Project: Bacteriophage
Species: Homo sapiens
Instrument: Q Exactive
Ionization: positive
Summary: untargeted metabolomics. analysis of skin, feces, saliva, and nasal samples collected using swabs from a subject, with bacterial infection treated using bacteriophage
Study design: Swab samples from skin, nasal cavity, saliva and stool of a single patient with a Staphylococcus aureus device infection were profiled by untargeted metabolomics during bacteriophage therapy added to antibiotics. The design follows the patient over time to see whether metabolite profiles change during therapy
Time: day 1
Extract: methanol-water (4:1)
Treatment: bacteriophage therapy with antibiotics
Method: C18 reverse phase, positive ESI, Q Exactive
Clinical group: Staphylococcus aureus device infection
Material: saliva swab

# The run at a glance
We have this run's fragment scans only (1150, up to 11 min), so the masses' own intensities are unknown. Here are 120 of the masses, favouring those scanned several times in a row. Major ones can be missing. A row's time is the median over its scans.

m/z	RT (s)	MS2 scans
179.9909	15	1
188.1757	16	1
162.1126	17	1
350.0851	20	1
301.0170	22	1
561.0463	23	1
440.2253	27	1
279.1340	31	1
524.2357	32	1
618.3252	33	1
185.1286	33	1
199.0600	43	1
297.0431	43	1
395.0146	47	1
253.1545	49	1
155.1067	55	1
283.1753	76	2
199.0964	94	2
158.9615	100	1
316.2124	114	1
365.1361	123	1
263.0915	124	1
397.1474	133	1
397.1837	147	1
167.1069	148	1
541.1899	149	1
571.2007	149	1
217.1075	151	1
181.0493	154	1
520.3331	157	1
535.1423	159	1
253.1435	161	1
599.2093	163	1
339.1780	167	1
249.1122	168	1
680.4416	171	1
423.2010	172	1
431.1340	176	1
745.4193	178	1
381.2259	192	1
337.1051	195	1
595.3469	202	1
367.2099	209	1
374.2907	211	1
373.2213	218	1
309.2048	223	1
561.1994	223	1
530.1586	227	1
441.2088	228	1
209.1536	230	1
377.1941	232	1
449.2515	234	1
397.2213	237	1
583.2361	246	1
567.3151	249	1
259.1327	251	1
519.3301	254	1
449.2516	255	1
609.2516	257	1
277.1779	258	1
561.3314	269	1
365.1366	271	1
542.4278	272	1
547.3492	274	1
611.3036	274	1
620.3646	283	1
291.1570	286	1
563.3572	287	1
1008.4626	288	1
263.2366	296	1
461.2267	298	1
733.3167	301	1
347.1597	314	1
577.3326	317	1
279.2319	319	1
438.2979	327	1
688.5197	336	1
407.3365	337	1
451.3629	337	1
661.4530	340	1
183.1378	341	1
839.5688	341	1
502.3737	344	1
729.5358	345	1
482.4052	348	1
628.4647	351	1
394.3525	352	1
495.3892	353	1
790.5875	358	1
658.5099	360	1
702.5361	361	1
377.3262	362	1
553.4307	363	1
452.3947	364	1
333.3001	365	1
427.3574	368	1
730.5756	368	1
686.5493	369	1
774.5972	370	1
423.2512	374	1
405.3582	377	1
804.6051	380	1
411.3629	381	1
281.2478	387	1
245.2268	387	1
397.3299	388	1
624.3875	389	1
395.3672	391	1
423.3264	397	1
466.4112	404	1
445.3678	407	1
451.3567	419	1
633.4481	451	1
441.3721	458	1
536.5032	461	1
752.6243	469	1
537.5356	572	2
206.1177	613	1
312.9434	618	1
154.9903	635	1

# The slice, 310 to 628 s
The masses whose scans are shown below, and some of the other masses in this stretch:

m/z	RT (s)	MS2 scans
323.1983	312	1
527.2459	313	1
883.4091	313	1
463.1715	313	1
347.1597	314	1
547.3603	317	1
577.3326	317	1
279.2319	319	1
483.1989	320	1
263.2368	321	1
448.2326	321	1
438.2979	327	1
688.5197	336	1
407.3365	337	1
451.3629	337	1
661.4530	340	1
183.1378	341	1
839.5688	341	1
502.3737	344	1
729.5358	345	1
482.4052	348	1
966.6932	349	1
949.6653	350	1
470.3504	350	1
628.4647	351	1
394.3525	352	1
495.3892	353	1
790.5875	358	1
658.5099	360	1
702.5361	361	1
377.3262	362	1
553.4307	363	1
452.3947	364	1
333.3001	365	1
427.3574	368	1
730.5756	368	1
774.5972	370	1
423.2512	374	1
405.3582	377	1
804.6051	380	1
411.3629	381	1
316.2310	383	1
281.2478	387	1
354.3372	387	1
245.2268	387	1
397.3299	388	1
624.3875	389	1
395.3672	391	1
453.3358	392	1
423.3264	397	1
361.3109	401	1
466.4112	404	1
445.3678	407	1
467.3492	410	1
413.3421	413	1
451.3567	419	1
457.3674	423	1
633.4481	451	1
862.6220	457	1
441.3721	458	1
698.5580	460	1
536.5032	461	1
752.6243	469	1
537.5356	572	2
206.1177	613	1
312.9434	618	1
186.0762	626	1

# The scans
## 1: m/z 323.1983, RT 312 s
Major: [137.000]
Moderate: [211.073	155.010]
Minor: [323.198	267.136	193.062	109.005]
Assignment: [M+H]+ of C15H31O5P, probably butyl 3-dibutoxyphosphorylpropanoate, CCCCOC(=O)CCP(=O)(OCCCC)OCCCC. Class: Organic phosphonic acids and derivatives.
Peak assignments:
137.000: C3H6O4P+
155.010: C3H8O5P+
193.062: C7H14O4P+
211.073: C7H16O5P+
267.136: C11H24O5P+ (loss of C4H8)
323.198: precursor
Possible structures for C15H31O5P [M+H]+ (probability):
butyl 3-dibutoxyphosphorylpropanoate, CCCCOC(=O)CCP(=O)(OCCCC)OCCCC: 73%
none of these: 27%

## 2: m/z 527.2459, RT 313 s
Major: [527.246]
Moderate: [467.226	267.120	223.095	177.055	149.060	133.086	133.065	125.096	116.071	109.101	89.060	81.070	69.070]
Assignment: Mass differences fit C2H4O2 to 467.226. Fragments with one fitting formula: 133.086 C6H13O3+, 116.071 C5H10NO2+, 109.101 C8H13+, 89.060 C4H9O2+, 81.070 C6H9+, 69.070 C5H9+. Possible markers: 133.086 (polyethylene glycol unit), 89.060 (polyethylene glycol unit). No confident formula. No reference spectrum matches.

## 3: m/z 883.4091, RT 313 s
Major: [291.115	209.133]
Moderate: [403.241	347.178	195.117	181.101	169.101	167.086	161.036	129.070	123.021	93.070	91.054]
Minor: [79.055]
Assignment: Fragments with one fitting formula: 169.101 C13H13+, 129.070 C10H9+, 93.070 C7H9+, 91.054 C7H7+, 79.055 C6H7+. No confident formula. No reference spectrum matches.

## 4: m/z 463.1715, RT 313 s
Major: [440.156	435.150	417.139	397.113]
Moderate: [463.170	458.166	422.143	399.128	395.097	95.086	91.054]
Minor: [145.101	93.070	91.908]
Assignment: Fragments with one fitting formula: 145.101 C11H13+, 95.086 C7H11+, 93.070 C7H9+, 91.054 C7H7+. No confident formula. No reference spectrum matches.

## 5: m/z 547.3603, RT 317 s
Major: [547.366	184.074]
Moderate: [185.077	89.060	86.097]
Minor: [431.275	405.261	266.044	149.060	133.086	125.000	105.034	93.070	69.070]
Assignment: Fragments with one fitting formula: 133.086 C6H13O3+, 89.060 C4H9O2+, 86.097 C5H12N+. No confident formula. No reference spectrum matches.

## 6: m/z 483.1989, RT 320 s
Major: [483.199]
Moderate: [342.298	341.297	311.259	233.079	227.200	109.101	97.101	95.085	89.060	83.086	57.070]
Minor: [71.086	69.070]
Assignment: C25H32NaO8+; most likely C25H32O8 as [M+Na]+. No structure assigned. This scan alone may not settle the call.
Peak assignments:
57.070: C4H9+
69.070: C5H9+
71.086: C5H11+
83.086: C6H11+
89.060: C4H9O2+
95.085: C7H11+
97.101: C7H13+
109.101: C8H13+
227.200: C14H27O2+
233.079: C11H14NaO4+
483.199: precursor

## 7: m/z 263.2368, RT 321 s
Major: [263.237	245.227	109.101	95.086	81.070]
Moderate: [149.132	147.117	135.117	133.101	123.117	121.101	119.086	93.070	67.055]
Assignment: Ion formula C18H31O+; adduct and structure open. Class: Fatty Acyls.
Peak assignments:
67.055: C5H7+
81.070: C6H9+
93.070: C7H9+
95.086: C7H11+
109.101: C8H13+
119.086: C9H11+
121.101: C9H13+
123.117: C9H15+
133.101: C10H13+
135.117: C10H15+
147.117: C11H15+
149.132: C11H17+
245.227: C18H29+ (loss of H2O)
263.237: precursor

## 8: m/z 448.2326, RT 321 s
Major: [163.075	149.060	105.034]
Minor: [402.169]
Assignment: C24H34NO7+; most likely C24H30O7 as [M+NH4]+. No structure assigned. Class: Benzene and substituted derivatives.
Peak assignments:
105.034: C7H5O+
149.060: C9H9O2+
163.075: C10H11O2+

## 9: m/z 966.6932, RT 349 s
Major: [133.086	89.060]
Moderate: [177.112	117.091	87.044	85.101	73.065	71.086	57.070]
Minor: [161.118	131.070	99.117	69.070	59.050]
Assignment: Tentatively CCCCCCCCCCCCCOCCOCCOCCOCCOCCOCCOCCOCCOCCOCCOCCOCCOCCOCCOCCOCCOCCO or a related isomer (C47H96O18, [M+NH4]+).
Peak assignments:
57.070: C4H9+
71.086: C5H11+
73.065: C4H9O+
85.101: C6H13+
87.044: C4H7O2+
89.060: C4H9O2+
117.091: C6H13O2+
131.070: C6H11O3+
133.086: C6H13O3+
177.112: C8H17O4+
Possible structures for C47H96O18 [M+NH4]+ (probability):
CCCCCCCCCCCCCOCCOCCOCCOCCOCCOCCOCCOCCOCCOCCOCCOCCOCCOCCOCCOCCOCCO: 28%
CC(C)CCCCCCCCCCOCCOCCOCCOCCOCCOCCOCCOCCOCCOCCOCCOCCOCCOCCOCCOCCOCCO: 15%
none of these: 57%

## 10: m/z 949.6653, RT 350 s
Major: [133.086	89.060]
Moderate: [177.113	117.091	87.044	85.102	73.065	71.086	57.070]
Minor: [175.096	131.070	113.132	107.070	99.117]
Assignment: Comes out with scan 9, and together they fit one molecule, C47H96O18, as [M+NH4]+ there and [M+H]+ here. The ion is then C47H97O18+.
Peak assignments:
57.070: C4H9+
71.086: C5H11+
73.065: C4H9O+
85.102: C6H13+
87.044: C4H7O2+
89.060: C4H9O2+
117.091: C6H13O2+
133.086: C6H13O3+
175.096: C8H15O4+
177.113: C8H17O4+

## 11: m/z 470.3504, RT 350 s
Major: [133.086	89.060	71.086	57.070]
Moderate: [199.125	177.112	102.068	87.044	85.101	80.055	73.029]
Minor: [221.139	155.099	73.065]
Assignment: Fragments with one fitting formula: 133.086 C6H13O3+, 89.060 C4H9O2+, 87.044 C4H7O2+, 85.101 C6H13+, 73.065 C4H9O+, 73.029 C3H5O2+, 71.086 C5H11+, 57.070 C4H9+. Possible markers: 133.086 (polyethylene glycol unit), 89.060 (polyethylene glycol unit). No confident formula. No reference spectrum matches.

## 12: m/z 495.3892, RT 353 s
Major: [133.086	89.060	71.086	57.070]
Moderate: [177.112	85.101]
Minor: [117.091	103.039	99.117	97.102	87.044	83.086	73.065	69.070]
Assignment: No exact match. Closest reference: Laureth-5, CCCCCCCCCCCCOCCOCCOCCOCCOCCO ([M+H]+ 407.3367), shifted by +88.0524 (+C4H8O2). Ion C26H55O8+, neutral C26H54O8. The formula is firmer than the structure.
Peak assignments:
57.070: C4H9+
69.070: C5H9+
71.086: C5H11+
73.065: C4H9O+
83.086: C6H11+
85.101: C6H13+
87.044: C4H7O2+
89.060: C4H9O2+
97.102: C7H13+
99.117: C7H15+
133.086: C6H13O3+
177.112: C8H17O4+

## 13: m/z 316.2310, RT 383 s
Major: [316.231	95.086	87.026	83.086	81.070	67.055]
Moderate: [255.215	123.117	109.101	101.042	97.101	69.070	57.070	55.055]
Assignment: Tentative composition C17H34NO2S+.
Peak assignments:
55.055: C4H7+
57.070: C4H9+
67.055: C5H7+
69.070: C5H9+
81.070: C6H9+
83.086: C6H11+
87.026: C4H7S+
95.086: C7H11+
97.101: C7H13+
101.042: C5H9S+
109.101: C8H13+
123.117: C9H15+
255.215: C16H31S+ (loss of CH3NO2)
316.231: precursor

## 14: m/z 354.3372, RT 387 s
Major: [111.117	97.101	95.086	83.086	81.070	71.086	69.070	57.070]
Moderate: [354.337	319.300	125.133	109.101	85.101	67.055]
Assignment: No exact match. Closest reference: FA 22:1 amide ([M+H]+ 338.3417), shifted by +15.9949 (+O). Likely C22H43NO2, observed as [M+H]+. Most simply an extra oxygen (hydroxylated or oxidized form), position undetermined. Treat the relationship as a lead only.
Peak assignments:
57.070: C4H9+
67.055: C5H7+
69.070: C5H9+
71.086: C5H11+
81.070: C6H9+
83.086: C6H11+
85.101: C6H13+
95.086: C7H11+
97.101: C7H13+
109.101: C8H13+
111.117: C8H15+
125.133: C9H17+
319.300: C22H39O+ (loss of H2O + NH3)
354.337: precursor

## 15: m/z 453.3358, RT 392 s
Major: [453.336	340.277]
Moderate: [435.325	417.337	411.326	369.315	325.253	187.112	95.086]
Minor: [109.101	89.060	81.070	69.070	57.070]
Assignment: Ion formula C28H46NaO3+; adduct and structure open. Another ion of the same compound would help confirm this.
Peak assignments:
57.070: C4H9+
69.070: C5H9+
81.070: C6H9+
95.086: C7H11+
109.101: C8H13+
187.112: C13H15O+
325.253: C23H33O+
340.277: C24H36O+•
369.315: C26H41O+ (loss of C2H5NaO2)
411.326: C28H43O2+
417.337: C27H45O3+ (loss of CHNa)
435.325: C28H44NaO2+ (loss of H2O)
453.336: precursor

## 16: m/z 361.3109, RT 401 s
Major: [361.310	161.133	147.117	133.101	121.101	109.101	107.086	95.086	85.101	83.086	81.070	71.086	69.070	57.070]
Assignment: Tentative composition C24H41O2+.
Peak assignments:
57.070: C4H9+
69.070: C5H9+
71.086: C5H11+
81.070: C6H9+
83.086: C6H11+
85.101: C6H13+
95.086: C7H11+
107.086: C8H11+
109.101: C8H13+
121.101: C9H13+
133.101: C10H13+
147.117: C11H15+
161.133: C12H17+
361.310: precursor

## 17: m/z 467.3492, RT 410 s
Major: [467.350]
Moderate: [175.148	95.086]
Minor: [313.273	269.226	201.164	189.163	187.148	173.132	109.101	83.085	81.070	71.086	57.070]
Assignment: Ion formula C31H47O3+; adduct and structure open. Class: Prenol lipids.
Peak assignments:
57.070: C4H9+
71.086: C5H11+
81.070: C6H9+
83.085: C6H11+
95.086: C7H11+
109.101: C8H13+
173.132: C13H17+
175.148: C13H19+
187.148: C14H19+
189.163: C14H21+
201.164: C15H21+
269.226: C20H29+
313.273: C19H37O3+
467.350: precursor

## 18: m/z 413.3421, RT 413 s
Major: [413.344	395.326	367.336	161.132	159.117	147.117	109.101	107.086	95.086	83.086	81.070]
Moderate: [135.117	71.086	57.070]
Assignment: Tentative composition C28H45O2+. Class: Steroids and steroid derivatives.
Peak assignments:
57.070: C4H9+
71.086: C5H11+
81.070: C6H9+
83.086: C6H11+
95.086: C7H11+
107.086: C8H11+
109.101: C8H13+
135.117: C10H15+
147.117: C11H15+
159.117: C12H15+
161.132: C12H17+
367.336: C27H43+ (loss of CH2O2)
413.344: precursor

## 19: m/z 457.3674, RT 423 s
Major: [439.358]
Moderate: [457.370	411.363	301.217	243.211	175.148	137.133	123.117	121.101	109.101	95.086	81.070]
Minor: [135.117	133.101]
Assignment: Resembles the [M+H-H2O]+ spectrum of Maslinic acid (CC1(C)CCC2(C(=O)O)CCC3(C)C(=CCC4C5(C)CC(O)C(O)C(C)(C)C5CCC43C)C2C1, m/z 455.3520); the precursor differs by +H2. That gives C30H49O3+. The scaffold is a hypothesis.
Peak assignments:
81.070: C6H9+
95.086: C7H11+
109.101: C8H13+
121.101: C9H13+
123.117: C9H15+
133.101: C10H13+
135.117: C10H15+
137.133: C10H17+
175.148: C13H19+
243.211: C18H27+
301.217: C20H29O2+
411.363: C29H47O+ (loss of CH2O2)
439.358: C30H47O2+ (loss of H2O)
457.370: precursor

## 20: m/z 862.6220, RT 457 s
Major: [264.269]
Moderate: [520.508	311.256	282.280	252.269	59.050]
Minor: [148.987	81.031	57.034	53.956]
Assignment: C46H88NO13+; most likely C46H87NO13 as [M+H]+. No structure assigned. Class: Sphingolipids.
Peak assignments:
57.034: C3H5O+
59.050: C3H7O+
252.269: C17H34N+
264.269: C18H34N+
282.280: C18H36NO+
520.508: C34H66NO2+

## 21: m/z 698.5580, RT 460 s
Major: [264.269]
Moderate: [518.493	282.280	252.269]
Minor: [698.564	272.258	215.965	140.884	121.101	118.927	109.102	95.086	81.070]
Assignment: Lipid: HexCer 18:1;O2/16:1 (C40H75NO8, [M+H]+).
Peak assignments:
95.086: C7H11+
252.269: C17H34N+
264.269: C18H34N+
282.280: C18H36NO+
518.493: C34H64NO2+
698.564: precursor

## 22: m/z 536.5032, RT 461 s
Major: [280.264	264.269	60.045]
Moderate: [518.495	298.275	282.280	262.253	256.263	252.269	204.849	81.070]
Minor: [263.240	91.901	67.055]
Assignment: Cer 18:1;O2/16:1, C34H65NO3, [M+H]+; ceramide by its class-specific fragments.
Peak assignments:
60.045: C2H6NO+
67.055: C5H7+
81.070: C6H9+
252.269: C17H34N+
256.263: C16H34NO+
262.253: C18H32N+
264.269: C18H34N+
280.264: C18H34NO+
282.280: C18H36NO+
298.275: C18H36NO2+
518.495: C34H64NO2+ (loss of H2O)

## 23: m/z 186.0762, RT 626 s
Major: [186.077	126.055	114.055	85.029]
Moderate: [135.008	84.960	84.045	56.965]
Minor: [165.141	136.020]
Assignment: Ion formula C8H12NO4+; adduct and structure open.
Peak assignments:
84.045: C4H6NO+
85.029: C4H5O2+
114.055: C5H8NO2+ (loss of C3H4O2)
126.055: C6H8NO2+ (loss of C2H4O2)
186.077: precursor

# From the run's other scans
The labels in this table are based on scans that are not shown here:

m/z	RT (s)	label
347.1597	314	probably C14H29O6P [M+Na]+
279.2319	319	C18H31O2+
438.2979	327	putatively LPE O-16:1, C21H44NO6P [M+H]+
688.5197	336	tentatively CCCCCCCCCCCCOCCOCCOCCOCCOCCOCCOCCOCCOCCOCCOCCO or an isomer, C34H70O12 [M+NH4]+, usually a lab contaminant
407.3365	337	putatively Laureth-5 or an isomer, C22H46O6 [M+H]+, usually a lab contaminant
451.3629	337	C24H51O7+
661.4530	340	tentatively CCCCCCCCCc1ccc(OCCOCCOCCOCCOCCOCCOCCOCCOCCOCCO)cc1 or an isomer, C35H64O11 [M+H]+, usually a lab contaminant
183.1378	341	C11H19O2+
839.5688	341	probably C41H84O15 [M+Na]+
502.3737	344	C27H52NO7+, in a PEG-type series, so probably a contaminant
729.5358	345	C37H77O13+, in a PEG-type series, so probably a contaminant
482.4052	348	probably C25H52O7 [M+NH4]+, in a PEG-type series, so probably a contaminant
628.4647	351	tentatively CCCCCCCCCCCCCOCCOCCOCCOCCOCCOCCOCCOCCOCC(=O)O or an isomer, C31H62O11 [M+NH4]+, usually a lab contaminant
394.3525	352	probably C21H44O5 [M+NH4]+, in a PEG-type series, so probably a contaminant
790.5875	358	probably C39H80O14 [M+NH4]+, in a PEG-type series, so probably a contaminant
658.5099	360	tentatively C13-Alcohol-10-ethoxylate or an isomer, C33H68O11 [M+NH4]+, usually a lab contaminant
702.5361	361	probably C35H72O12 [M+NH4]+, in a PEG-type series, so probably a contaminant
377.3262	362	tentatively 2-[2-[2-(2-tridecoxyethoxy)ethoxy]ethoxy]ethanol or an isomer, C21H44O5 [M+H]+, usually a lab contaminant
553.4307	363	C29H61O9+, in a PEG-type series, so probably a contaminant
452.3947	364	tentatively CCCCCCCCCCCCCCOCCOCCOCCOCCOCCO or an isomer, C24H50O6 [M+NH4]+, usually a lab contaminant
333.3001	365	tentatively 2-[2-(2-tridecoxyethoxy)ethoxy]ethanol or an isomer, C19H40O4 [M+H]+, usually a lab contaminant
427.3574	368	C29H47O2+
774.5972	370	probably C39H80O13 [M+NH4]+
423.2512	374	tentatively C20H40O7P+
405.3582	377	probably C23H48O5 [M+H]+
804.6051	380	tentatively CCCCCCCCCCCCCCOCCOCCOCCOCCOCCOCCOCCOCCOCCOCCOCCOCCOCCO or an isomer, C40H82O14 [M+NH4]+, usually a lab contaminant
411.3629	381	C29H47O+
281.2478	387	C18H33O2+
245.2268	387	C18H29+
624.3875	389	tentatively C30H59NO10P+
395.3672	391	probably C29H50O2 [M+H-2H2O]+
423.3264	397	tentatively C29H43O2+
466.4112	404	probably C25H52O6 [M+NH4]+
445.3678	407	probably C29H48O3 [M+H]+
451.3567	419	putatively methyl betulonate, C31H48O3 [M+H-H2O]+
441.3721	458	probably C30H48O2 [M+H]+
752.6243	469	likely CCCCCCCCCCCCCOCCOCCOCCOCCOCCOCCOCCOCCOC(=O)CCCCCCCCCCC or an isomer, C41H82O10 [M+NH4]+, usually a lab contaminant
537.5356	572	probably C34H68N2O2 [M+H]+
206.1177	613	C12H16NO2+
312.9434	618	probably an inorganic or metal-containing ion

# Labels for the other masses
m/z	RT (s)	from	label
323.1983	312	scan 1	likely butyl 3-dibutoxyphosphorylpropanoate, C15H31O5P [M+H]+, usually a lab contaminant
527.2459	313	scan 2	unassigned
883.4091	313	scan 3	unassigned
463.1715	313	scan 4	unassigned
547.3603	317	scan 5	unassigned
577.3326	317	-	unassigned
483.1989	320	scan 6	probably C25H32O8 [M+Na]+
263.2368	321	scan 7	C18H31O+
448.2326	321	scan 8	probably C24H30O7 [M+NH4]+
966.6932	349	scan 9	tentatively CCCCCCCCCCCCCOCCOCCOCCOCCOCCOCCOCCOCCOCCOCCOCCOCCOCCOCCOCCOCCOCCO or an isomer, C47H96O18 [M+NH4]+, usually a lab contaminant
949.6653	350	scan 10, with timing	probably [M+H]+ of the molecule that gives 966.6932 (C47H96O18), usually a lab contaminant
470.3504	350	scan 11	unassigned
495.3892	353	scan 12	probably C26H54O8 [M+H]+
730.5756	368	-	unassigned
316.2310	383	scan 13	tentatively C17H34NO2S+
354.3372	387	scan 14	probably C22H43NO2 [M+H]+
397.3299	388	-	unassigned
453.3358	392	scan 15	probably C28H46NaO3+
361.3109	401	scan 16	tentatively C24H41O2+
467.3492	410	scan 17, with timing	C31H47O3+, though it may just be [M+Na]+ of the molecule that gives 445.3678 (C29H48O3)
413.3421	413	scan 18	tentatively C28H45O2+
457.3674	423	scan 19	C30H49O3+
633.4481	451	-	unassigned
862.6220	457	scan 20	probably C46H87NO13 [M+H]+
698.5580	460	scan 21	HexCer 18:1;O2/16:1, C40H75NO8 [M+H]+
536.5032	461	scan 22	Cer 18:1;O2/16:1, C34H65NO3 [M+H]+
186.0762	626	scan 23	C8H12NO4+

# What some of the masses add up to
- At 349 s, 2 masses probably come from one molecule, tentatively CCCCCCCCCCCCCOCCOCCOCCOCCOCCOCCOCCOCCOCCOCCOCCOCCOCCOCCOCCOCCOCCO or an isomer (C47H96O18), usually a lab contaminant: 966.6932 [M+NH4]+ and 949.6653 [M+H]+.